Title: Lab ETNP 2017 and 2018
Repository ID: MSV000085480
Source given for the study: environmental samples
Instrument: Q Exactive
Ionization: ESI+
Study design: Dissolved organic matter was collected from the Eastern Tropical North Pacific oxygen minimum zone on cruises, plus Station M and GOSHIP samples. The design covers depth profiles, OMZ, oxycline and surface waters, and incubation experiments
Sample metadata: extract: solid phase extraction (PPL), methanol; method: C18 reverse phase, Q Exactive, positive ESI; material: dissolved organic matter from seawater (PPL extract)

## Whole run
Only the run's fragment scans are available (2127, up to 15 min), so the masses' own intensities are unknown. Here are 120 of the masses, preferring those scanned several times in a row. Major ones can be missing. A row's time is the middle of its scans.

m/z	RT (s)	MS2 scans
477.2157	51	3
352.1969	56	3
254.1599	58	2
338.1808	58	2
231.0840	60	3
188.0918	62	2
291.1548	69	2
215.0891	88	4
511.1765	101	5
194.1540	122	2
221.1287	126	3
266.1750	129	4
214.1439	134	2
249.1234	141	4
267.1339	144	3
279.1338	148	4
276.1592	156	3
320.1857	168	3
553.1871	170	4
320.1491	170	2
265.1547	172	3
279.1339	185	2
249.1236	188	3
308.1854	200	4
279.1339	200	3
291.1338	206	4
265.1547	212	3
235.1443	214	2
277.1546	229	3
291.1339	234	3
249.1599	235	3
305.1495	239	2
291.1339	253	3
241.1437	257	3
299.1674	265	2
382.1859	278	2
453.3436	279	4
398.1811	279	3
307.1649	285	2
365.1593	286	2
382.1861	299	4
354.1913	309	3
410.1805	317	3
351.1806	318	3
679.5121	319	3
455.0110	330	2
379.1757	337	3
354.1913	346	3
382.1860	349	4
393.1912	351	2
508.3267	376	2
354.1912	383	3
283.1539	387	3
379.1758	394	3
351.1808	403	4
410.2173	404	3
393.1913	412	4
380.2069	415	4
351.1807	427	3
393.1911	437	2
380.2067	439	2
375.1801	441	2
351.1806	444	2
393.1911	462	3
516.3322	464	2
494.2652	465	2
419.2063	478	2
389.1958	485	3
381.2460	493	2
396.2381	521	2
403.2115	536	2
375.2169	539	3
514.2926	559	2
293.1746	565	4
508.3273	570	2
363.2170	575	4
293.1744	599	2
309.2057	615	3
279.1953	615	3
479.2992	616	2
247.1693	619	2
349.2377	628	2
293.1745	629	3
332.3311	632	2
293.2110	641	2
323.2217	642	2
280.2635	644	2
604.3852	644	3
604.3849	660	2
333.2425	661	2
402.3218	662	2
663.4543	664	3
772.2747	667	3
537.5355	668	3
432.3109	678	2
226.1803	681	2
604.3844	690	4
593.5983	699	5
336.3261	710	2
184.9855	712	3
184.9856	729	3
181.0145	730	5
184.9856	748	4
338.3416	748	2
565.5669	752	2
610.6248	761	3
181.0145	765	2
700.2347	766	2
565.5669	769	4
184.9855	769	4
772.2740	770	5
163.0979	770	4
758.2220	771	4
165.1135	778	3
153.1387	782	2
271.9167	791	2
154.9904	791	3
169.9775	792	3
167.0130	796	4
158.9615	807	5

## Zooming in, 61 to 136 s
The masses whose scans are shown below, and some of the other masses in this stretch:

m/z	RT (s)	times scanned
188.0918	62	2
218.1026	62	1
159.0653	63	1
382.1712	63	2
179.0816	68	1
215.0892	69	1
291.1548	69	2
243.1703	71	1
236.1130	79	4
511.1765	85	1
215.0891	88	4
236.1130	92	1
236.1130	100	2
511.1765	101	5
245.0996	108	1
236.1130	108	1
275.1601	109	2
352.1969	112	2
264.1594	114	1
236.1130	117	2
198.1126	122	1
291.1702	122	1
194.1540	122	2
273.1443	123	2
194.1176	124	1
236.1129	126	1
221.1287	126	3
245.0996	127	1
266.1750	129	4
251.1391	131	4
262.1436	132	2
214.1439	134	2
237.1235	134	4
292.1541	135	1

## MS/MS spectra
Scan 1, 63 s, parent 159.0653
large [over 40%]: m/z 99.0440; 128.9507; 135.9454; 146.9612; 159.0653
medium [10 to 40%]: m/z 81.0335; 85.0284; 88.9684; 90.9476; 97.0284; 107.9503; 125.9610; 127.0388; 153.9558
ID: C7H11O4+; most likely C7H10O4 as [M+H]+. No structure assigned. Some main peaks are unassigned, so the spectrum may be mixed.

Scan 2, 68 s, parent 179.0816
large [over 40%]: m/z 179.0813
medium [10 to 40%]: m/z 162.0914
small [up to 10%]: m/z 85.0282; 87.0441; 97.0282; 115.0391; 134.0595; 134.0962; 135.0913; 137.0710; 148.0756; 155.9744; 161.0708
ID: Tentative composition C9H11N2O2+. Confidence 0.81.
Fragment ions: 179.0813: C9H11N2O2+ (precursor) | 161.0708: C9H9N2O+ loss of H2O | 137.0710: C7H9N2O+ loss of C2H2O | 134.0595: C8H8NO+ loss of CH3NO | 97.0282: C5H5O2+ loss of C4H6N2 | 87.0441: C4H7O2+ loss of C5H4N2 | 85.0282: C4H5O2+ loss of C5H6N2

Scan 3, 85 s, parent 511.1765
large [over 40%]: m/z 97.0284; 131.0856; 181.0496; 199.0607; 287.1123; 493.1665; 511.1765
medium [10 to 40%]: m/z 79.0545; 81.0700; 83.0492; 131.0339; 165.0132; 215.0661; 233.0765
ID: Tentative formulas, best first: C21H36O10PS+ 0.09. Losses from the precursor: H2O to 493.1665. By mass alone: 131.0856 C10H11+, 131.0339 C5H7O4+, 97.0284 C5H5O2+, 83.0492 C5H7O+, 81.0700 C6H9+, 79.0545 C6H7+.

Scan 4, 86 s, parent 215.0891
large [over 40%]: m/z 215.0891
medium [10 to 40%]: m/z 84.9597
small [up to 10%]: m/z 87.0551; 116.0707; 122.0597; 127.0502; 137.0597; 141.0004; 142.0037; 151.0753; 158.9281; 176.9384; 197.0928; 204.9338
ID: Tentative composition C8H16NaO5+. The call may need more than this one scan.

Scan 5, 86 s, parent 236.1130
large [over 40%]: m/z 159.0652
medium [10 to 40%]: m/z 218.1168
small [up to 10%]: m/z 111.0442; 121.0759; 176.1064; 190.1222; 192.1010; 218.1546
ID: Likely triacetin, CC(=O)OCC(COC(C)=O)OC(C)=O (C9H14O6, [M+NH4]+). Confidence 0.80.
Fragment ions: 159.0652: C7H11O4+ loss of C2H7NO2 | 111.0442: C6H7O2+
Ranked candidates for C9H14O6 [M+NH4]+: 0.80 triacetin, CC(=O)OCC(COC(C)=O)OC(C)=O | 0.04 1,1-diacetyloxypropan-2-yl acetate, CC(=O)OC(C)C(OC(C)=O)OC(C)=O | 0.16 not listed

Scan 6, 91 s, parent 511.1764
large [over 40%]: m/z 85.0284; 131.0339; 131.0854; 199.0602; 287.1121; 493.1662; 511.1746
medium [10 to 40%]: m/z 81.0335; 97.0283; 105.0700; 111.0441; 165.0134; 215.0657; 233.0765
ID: Tentative formulas, best first: C19H31N2O14+ 0.80; C21H36O10PS+ 0.10. If C19H31N2O14+: assigned product ions: 493.1662 C19H29N2O13+, 287.1121 C13H19O7+, 233.0765 C8H13N2O6+, 215.0657 C8H11N2O5+, 199.0602 C9H11O5+, 165.0134 C3H5N2O6+, 131.0854 C10H11+, 131.0339 C5H7O4+, 111.0441 C6H7O2+, 105.0700 C8H9+, 97.0283 C5H5O2+, 85.0284 C4H5O2+, 81.0335 C5H5O+. Losses from the precursor: H2O to 493.1662.

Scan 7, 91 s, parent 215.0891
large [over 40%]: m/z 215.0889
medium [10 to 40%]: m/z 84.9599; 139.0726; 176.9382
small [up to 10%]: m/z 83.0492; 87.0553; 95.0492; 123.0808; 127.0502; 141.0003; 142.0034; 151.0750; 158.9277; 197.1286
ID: Tentative composition C8H16NaO5+. The call may need more than this one scan.

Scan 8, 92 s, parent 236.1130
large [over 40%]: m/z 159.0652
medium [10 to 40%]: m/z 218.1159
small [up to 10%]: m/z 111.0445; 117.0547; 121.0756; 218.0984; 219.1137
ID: Likely triacetin, CC(=O)OCC(COC(C)=O)OC(C)=O (C9H14O6, [M+NH4]+). Confidence 0.79.
Fragment ions: 159.0652: C7H11O4+ loss of C2H7NO2
Ranked candidates for C9H14O6 [M+NH4]+: 0.79 triacetin, CC(=O)OCC(COC(C)=O)OC(C)=O | 0.04 1,1-diacetyloxypropan-2-yl acetate, CC(=O)OC(C)C(OC(C)=O)OC(C)=O | 0.17 not listed

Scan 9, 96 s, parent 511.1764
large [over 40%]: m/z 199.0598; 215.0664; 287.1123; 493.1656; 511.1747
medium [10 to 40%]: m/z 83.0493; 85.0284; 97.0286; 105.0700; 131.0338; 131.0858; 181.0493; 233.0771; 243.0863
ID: Tentative formulas, best first: C19H31N2O14+ 0.80. If C19H31N2O14+: fragments: 493.1656 C19H29N2O13+, 287.1123 C13H19O7+, 243.0863 C11H15O6+, 233.0771 C8H13N2O6+, 215.0664 C8H11N2O5+, 199.0598 C9H11O5+, 181.0493 C9H9O4+, 131.0858 C10H11+, 131.0338 C5H7O4+, 105.0700 C8H9+, 97.0286 C5H5O2+, 85.0284 C4H5O2+, 83.0493 C5H7O+. Losses from the precursor: H2O to 493.1656.

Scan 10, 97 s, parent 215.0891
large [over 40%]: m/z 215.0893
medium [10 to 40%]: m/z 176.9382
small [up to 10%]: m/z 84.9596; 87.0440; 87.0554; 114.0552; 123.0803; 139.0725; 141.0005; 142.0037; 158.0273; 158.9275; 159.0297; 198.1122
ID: Tentative composition C8H16NaO5+. The call may need more than this one scan.

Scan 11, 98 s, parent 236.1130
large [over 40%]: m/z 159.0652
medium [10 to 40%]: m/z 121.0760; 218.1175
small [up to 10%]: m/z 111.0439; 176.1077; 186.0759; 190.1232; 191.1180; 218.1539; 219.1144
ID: Likely triacetin, CC(=O)OCC(COC(C)=O)OC(C)=O (C9H14O6, [M+NH4]+). This scan alone may not settle the call. Confidence 0.76.
Fragment ions: 159.0652: C7H11O4+ loss of C2H7NO2
Ranked candidates for C9H14O6 [M+NH4]+: 0.76 triacetin, CC(=O)OCC(COC(C)=O)OC(C)=O | 0.04 1,1-diacetyloxypropan-2-yl acetate, CC(=O)OC(C)C(OC(C)=O)OC(C)=O | 0.20 not listed

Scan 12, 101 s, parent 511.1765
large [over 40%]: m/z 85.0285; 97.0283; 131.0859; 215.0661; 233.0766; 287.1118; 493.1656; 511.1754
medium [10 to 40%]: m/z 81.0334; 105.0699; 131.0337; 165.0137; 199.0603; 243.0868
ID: Tentative formulas, best first: C19H31N2O14+ 0.81. If C19H31N2O14+: fragments: 493.1656 C19H29N2O13+, 287.1118 C13H19O7+, 243.0868 C11H15O6+, 233.0766 C8H13N2O6+, 215.0661 C8H11N2O5+, 199.0603 C9H11O5+, 165.0137 C3H5N2O6+, 131.0859 C10H11+, 131.0337 C5H7O4+, 105.0699 C8H9+, 97.0283 C5H5O2+, 85.0285 C4H5O2+, 81.0334 C5H5O+. Losses from the precursor: H2O to 493.1656.

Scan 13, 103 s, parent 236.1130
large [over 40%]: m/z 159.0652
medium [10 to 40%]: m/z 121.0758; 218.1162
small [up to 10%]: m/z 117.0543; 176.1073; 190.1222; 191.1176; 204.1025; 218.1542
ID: Likely triacetin, CC(=O)OCC(COC(C)=O)OC(C)=O (C9H14O6, [M+NH4]+). Confidence 0.79.
Fragment ions: 159.0652: C7H11O4+ loss of C2H7NO2
Ranked candidates for C9H14O6 [M+NH4]+: 0.79 triacetin, CC(=O)OCC(COC(C)=O)OC(C)=O | 0.04 1,1-diacetyloxypropan-2-yl acetate, CC(=O)OC(C)C(OC(C)=O)OC(C)=O | 0.17 not listed

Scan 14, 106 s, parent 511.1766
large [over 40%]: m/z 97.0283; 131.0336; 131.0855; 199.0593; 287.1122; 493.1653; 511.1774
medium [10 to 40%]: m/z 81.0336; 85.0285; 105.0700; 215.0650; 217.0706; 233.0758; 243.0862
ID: Losses from the precursor: H2O to 493.1653. By mass alone: 131.0855 C10H11+, 131.0336 C5H7O4+, 105.0700 C8H9+, 97.0283 C5H5O2+, 85.0285 C4H5O2+, 81.0336 C5H5O+.

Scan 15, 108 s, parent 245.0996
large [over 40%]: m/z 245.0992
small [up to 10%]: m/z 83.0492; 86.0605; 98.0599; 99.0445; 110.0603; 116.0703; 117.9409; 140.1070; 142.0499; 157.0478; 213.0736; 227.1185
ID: Losses from the precursor: CH4O to 213.0736. By mass alone: 140.1070 C8H14NO+, 116.0703 C5H10NO2+, 110.0603 C6H8NO+, 98.0599 C5H8NO+, 86.0605 C4H8NO+, 83.0492 C5H7O+.

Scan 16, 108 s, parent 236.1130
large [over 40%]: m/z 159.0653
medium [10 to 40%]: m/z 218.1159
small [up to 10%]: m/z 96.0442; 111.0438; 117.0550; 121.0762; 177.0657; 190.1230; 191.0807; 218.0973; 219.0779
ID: Likely triacetin, CC(=O)OCC(COC(C)=O)OC(C)=O (C9H14O6, [M+NH4]+). Confidence 0.79.
Fragment ions: 159.0653: C7H11O4+ loss of C2H7NO2 | 111.0438: C6H7O2+
Ranked candidates for C9H14O6 [M+NH4]+: 0.79 triacetin, CC(=O)OCC(COC(C)=O)OC(C)=O | 0.04 1,1-diacetyloxypropan-2-yl acetate, CC(=O)OC(C)C(OC(C)=O)OC(C)=O | 0.17 not listed

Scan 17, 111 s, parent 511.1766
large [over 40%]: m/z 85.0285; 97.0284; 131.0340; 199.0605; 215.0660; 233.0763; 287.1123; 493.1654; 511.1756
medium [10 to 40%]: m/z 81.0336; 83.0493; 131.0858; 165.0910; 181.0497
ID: Tentative formulas, best first: C19H31N2O14+ 0.85; C21H36O10PS+ 0.09. If C19H31N2O14+: assigned ions: 493.1654 C19H29N2O13+, 287.1123 C13H19O7+, 233.0763 C8H13N2O6+, 215.0660 C8H11N2O5+, 199.0605 C9H11O5+, 181.0497 C9H9O4+, 165.0910 C10H13O2+, 131.0858 C10H11+, 131.0340 C5H7O4+, 97.0284 C5H5O2+, 85.0285 C4H5O2+, 83.0493 C5H7O+, 81.0336 C5H5O+. Losses from the precursor: H2O to 493.1654.

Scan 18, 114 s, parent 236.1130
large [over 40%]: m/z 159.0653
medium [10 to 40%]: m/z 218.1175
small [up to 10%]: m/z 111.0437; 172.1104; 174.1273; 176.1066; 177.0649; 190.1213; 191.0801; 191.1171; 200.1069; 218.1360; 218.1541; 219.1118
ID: Likely triacetin, CC(=O)OCC(COC(C)=O)OC(C)=O (C9H14O6, [M+NH4]+). This scan alone may not settle the call. Confidence 0.76.
Fragment ions: 159.0653: C7H11O4+ loss of C2H7NO2 | 111.0437: C6H7O2+
Ranked candidates for C9H14O6 [M+NH4]+: 0.76 triacetin, CC(=O)OCC(COC(C)=O)OC(C)=O | 0.04 1,1-diacetyloxypropan-2-yl acetate, CC(=O)OC(C)C(OC(C)=O)OC(C)=O | 0.20 not listed

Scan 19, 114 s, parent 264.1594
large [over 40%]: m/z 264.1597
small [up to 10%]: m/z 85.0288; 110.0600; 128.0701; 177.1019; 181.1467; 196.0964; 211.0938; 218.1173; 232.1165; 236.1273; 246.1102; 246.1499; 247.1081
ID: The ion is C15H22NO3+.

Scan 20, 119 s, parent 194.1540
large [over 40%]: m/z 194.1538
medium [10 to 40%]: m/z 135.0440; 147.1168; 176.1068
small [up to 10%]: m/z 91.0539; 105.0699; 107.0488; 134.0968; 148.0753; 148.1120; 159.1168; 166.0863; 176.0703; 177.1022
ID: C12H20NO+; most likely C12H19NO as [M+H]+. No structure assigned.

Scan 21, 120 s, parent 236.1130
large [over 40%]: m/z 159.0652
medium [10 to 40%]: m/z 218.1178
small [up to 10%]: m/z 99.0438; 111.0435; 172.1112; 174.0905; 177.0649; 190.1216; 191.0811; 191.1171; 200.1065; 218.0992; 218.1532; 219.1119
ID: Likely triacetin, CC(=O)OCC(COC(C)=O)OC(C)=O (C9H14O6, [M+NH4]+). Confidence 0.79.
Fragment ions: 159.0652: C7H11O4+ loss of C2H7NO2 | 111.0435: C6H7O2+
Ranked candidates for C9H14O6 [M+NH4]+: 0.79 triacetin, CC(=O)OCC(COC(C)=O)OC(C)=O | 0.04 1,1-diacetyloxypropan-2-yl acetate, CC(=O)OC(C)C(OC(C)=O)OC(C)=O | 0.17 not listed

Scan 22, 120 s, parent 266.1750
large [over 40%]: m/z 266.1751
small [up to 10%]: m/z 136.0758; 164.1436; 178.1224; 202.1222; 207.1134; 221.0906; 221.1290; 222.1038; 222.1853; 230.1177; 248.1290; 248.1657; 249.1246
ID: C15H24NO3+; most likely C15H23NO3 as [M+H]+. No structure assigned.

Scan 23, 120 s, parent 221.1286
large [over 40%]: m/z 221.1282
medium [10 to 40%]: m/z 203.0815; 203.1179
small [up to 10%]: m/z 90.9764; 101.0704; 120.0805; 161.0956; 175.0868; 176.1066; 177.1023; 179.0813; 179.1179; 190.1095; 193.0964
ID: The ion is C12H17N2O2+. Confidence 0.99.
Fragment ions: 221.1282: C12H17N2O2+ (precursor) | 203.1179: C12H15N2O+ loss of H2O | 193.0964: C10H13N2O2+ loss of C2H4 | 190.1095: C11H14N2O+• | 179.1179: C10H15N2O+ loss of C2H2O | 179.0813: C9H11N2O2+ loss of C3H6 | 177.1023: C10H13N2O+ loss of C2H4O | 176.1066: C11H14NO+ loss of CH3NO | 175.0868: C10H11N2O+ loss of C2H6O | 161.0956: C11H13O+ loss of CH4N2O | 120.0805: C8H10N+ | 101.0704: C4H9N2O+

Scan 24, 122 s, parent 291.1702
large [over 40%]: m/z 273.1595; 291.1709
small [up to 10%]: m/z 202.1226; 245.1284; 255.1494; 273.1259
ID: [M+H]+ of C16H22N2O3; a weak lead is Procaterol, CCC(NC(C)C)C(O)c1ccc(O)c2nc(O)ccc12 or something close to it. Confidence 0.63.
Fragment ions: 291.1709: C16H23N2O3+ (precursor) | 273.1595: C16H21N2O2+ loss of H2O
Ranked candidates for C16H22N2O3 [M+H]+: 0.39 Procaterol, CCC(NC(C)C)C(O)c1ccc(O)c2nc(O)ccc12 | 0.03 CC1CC23NC4CCN2C(=O)CCC32C(CC(=O)C42)C1O (in silico) | 0.58 not listed

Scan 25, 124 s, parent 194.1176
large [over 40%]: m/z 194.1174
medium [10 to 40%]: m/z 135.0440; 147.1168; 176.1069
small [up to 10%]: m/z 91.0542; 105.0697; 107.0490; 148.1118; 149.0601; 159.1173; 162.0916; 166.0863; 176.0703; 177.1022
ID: The ion is C11H16NO2+. Confidence 1.00.
Fragment ions: 194.1174: C11H16NO2+ (precursor) | 176.1069: C11H14NO+ loss of H2O | 166.0863: C9H12NO2+ loss of C2H4 | 162.0916: C10H12NO+ loss of CH4O | 148.1118: C10H14N+ loss of CH2O2 | 135.0440: C8H7O2+ loss of C3H9N | 107.0490: C7H7O+ loss of C4H9NO | 91.0542: C7H7+

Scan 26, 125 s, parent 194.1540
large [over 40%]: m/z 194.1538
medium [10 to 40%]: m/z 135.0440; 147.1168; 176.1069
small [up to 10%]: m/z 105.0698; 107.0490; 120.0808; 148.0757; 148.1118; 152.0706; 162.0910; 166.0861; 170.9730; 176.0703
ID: C12H20NO+; most likely C12H19NO as [M+H]+. No structure assigned.

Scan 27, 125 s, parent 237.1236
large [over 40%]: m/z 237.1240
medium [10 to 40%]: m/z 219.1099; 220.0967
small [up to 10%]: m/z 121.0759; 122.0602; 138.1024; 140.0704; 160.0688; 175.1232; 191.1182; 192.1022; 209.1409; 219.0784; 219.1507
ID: The ion is C12H17N2O3+.

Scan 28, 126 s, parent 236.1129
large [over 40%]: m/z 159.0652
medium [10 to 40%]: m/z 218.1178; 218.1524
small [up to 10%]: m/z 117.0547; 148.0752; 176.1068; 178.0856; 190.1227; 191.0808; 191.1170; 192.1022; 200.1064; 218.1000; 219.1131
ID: Likely triacetin, CC(=O)OCC(COC(C)=O)OC(C)=O (C9H14O6, [M+NH4]+). This scan alone may not settle the call. Confidence 0.76.
Fragment ions: 159.0652: C7H11O4+ loss of C2H7NO2
Ranked candidates for C9H14O6 [M+NH4]+: 0.76 triacetin, CC(=O)OCC(COC(C)=O)OC(C)=O | 0.04 1,1-diacetyloxypropan-2-yl acetate, CC(=O)OC(C)C(OC(C)=O)OC(C)=O | 0.20 not listed

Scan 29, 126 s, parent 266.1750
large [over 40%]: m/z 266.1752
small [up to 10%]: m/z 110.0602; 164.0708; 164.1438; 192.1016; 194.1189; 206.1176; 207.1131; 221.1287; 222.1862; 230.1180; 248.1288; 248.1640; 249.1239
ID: The ion is C15H24NO3+.

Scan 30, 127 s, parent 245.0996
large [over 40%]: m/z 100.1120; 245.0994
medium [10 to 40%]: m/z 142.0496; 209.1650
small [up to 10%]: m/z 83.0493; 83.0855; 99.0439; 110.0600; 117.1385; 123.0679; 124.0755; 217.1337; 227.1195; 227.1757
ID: By mass alone: 124.0755 C7H10NO+, 110.0600 C6H8NO+.

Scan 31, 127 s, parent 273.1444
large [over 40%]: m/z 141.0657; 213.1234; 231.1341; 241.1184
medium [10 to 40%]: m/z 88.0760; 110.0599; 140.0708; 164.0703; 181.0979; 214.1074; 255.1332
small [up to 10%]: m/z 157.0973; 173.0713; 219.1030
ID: The ion is C12H21N2O5+. Confidence 0.99.
Fragment ions: 255.1332: C12H19N2O4+ loss of H2O | 241.1184: C11H17N2O4+ loss of CH4O | 231.1341: C10H19N2O4+ loss of C2H2O | 214.1074: C10H16NO4+ loss of C2H5NO | 213.1234: C10H17N2O3+ loss of C2H4O2 | 181.0979: C9H13N2O2+ loss of C3H8O3 | 173.0713: C10H9N2O+ | 164.0703: C9H10NO2+ | 157.0973: C7H13N2O2+ | 141.0657: C6H9N2O2+ | 140.0708: C7H10NO2+ | 110.0599: C6H8NO+ | 88.0760: C4H10NO+

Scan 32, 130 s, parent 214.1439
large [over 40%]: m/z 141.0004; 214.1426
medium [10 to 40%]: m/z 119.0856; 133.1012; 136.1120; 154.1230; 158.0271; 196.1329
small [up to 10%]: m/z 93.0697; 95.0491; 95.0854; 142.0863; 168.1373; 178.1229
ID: C11H20NO3+; most likely C11H19NO3 as [M+H]+. No structure assigned. Confidence 0.85.
Fragment ions: 214.1426: C11H20NO3+ (precursor) | 196.1329: C11H18NO2+ loss of H2O | 178.1229: C11H16NO+ loss of 2 H2O | 168.1373: C10H18NO+ loss of CH2O2 | 154.1230: C9H16NO+ loss of C2H4O2 | 142.0863: C7H12NO2+ loss of C4H8O | 136.1120: C9H14N+ loss of C2H6O3 | 119.0856: C9H11+ | 95.0854: C7H11+ | 95.0491: C6H7O+ | 93.0697: C7H9+

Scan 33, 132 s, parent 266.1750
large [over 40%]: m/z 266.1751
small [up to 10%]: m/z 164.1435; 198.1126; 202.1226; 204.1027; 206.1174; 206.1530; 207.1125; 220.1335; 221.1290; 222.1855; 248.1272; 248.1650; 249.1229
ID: The ion is C15H24NO3+. Confidence 0.91.
Fragment ions: 266.1751: C15H24NO3+ (precursor) | 248.1650: C15H22NO2+ loss of H2O | 222.1855: C14H24NO+ loss of CO2 | 220.1335: C13H18NO2+ loss of C2H6O | 206.1530: C13H20NO+ loss of C2H4O2 | 206.1174: C12H16NO2+ loss of C3H8O | 204.1027: C12H14NO2+ | 202.1226: C13H16NO+ | 198.1126: C10H16NO3+ loss of C5H8 | 164.1435: C11H18N+

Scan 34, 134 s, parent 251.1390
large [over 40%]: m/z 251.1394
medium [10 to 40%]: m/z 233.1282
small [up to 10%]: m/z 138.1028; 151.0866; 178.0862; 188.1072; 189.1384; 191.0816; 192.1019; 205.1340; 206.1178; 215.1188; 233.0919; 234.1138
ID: C13H19N2O3+; most likely C13H18N2O3 as [M+H]+. No structure assigned. Confidence 0.70.
Fragment ions: 251.1394: C13H19N2O3+ (precursor) | 233.1282: C13H17N2O2+ loss of H2O | 215.1188: C13H15N2O+ loss of 2 H2O | 206.1178: C12H16NO2+ loss of CH3NO | 205.1340: C12H17N2O+ loss of CH2O2 | 192.1019: C11H14NO2+ loss of C2H5NO | 191.0816: C10H11N2O2+ loss of C3H8O | 189.1384: C12H17N2+ loss of CH2O3 | 188.1072: C12H14NO+ loss of CH5NO2 | 178.0862: C10H12NO2+ loss of C3H7NO | 151.0866: C8H11N2O+

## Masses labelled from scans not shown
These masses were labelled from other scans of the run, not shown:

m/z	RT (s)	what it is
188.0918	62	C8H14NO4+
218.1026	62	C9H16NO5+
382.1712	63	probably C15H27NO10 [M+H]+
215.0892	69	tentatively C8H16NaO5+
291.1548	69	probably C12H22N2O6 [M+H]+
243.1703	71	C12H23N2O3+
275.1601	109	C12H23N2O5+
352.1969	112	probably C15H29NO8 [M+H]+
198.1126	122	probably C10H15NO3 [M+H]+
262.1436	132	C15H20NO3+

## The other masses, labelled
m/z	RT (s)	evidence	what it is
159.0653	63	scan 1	probably C7H10O4 [M+H]+ (the spectrum may be mixed)
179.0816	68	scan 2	tentatively C9H11N2O2+
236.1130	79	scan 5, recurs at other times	likely triacetin, C9H14O6 [M+NH4]+ (perhaps background, or a peak's tail)
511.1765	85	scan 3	unknown
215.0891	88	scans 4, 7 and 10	tentatively C8H16NaO5+
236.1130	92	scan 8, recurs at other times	likely triacetin, C9H14O6 [M+NH4]+ (perhaps background, or a peak's tail)
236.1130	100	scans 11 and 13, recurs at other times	likely triacetin, C9H14O6 [M+NH4]+ (perhaps background, or a peak's tail)
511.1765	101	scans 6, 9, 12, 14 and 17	unknown
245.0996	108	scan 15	unknown
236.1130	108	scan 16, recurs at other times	likely triacetin, C9H14O6 [M+NH4]+ (perhaps background, or a peak's tail)
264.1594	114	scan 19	probably C15H22NO3+
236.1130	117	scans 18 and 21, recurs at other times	likely triacetin, C9H14O6 [M+NH4]+ (perhaps background, or a peak's tail)
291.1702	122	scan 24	tentatively Procaterol or an isomer, C16H22N2O3 [M+H]+
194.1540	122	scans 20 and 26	probably C12H19NO [M+H]+
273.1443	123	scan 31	C12H21N2O5+
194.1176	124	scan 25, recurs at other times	C11H16NO2+ (perhaps background, or a peak's tail)
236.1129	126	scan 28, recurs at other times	likely triacetin, C9H14O6 [M+NH4]+ (perhaps background, or a peak's tail)
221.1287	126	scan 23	C12H17N2O2+
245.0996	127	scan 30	unknown
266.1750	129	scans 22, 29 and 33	probably C15H23NO3 [M+H]+
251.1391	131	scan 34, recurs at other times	probably C13H18N2O3 [M+H]+ (perhaps background, or a peak's tail)
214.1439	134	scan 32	probably C11H19NO3 [M+H]+
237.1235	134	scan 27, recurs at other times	probably C12H17N2O3+ (perhaps background, or a peak's tail)
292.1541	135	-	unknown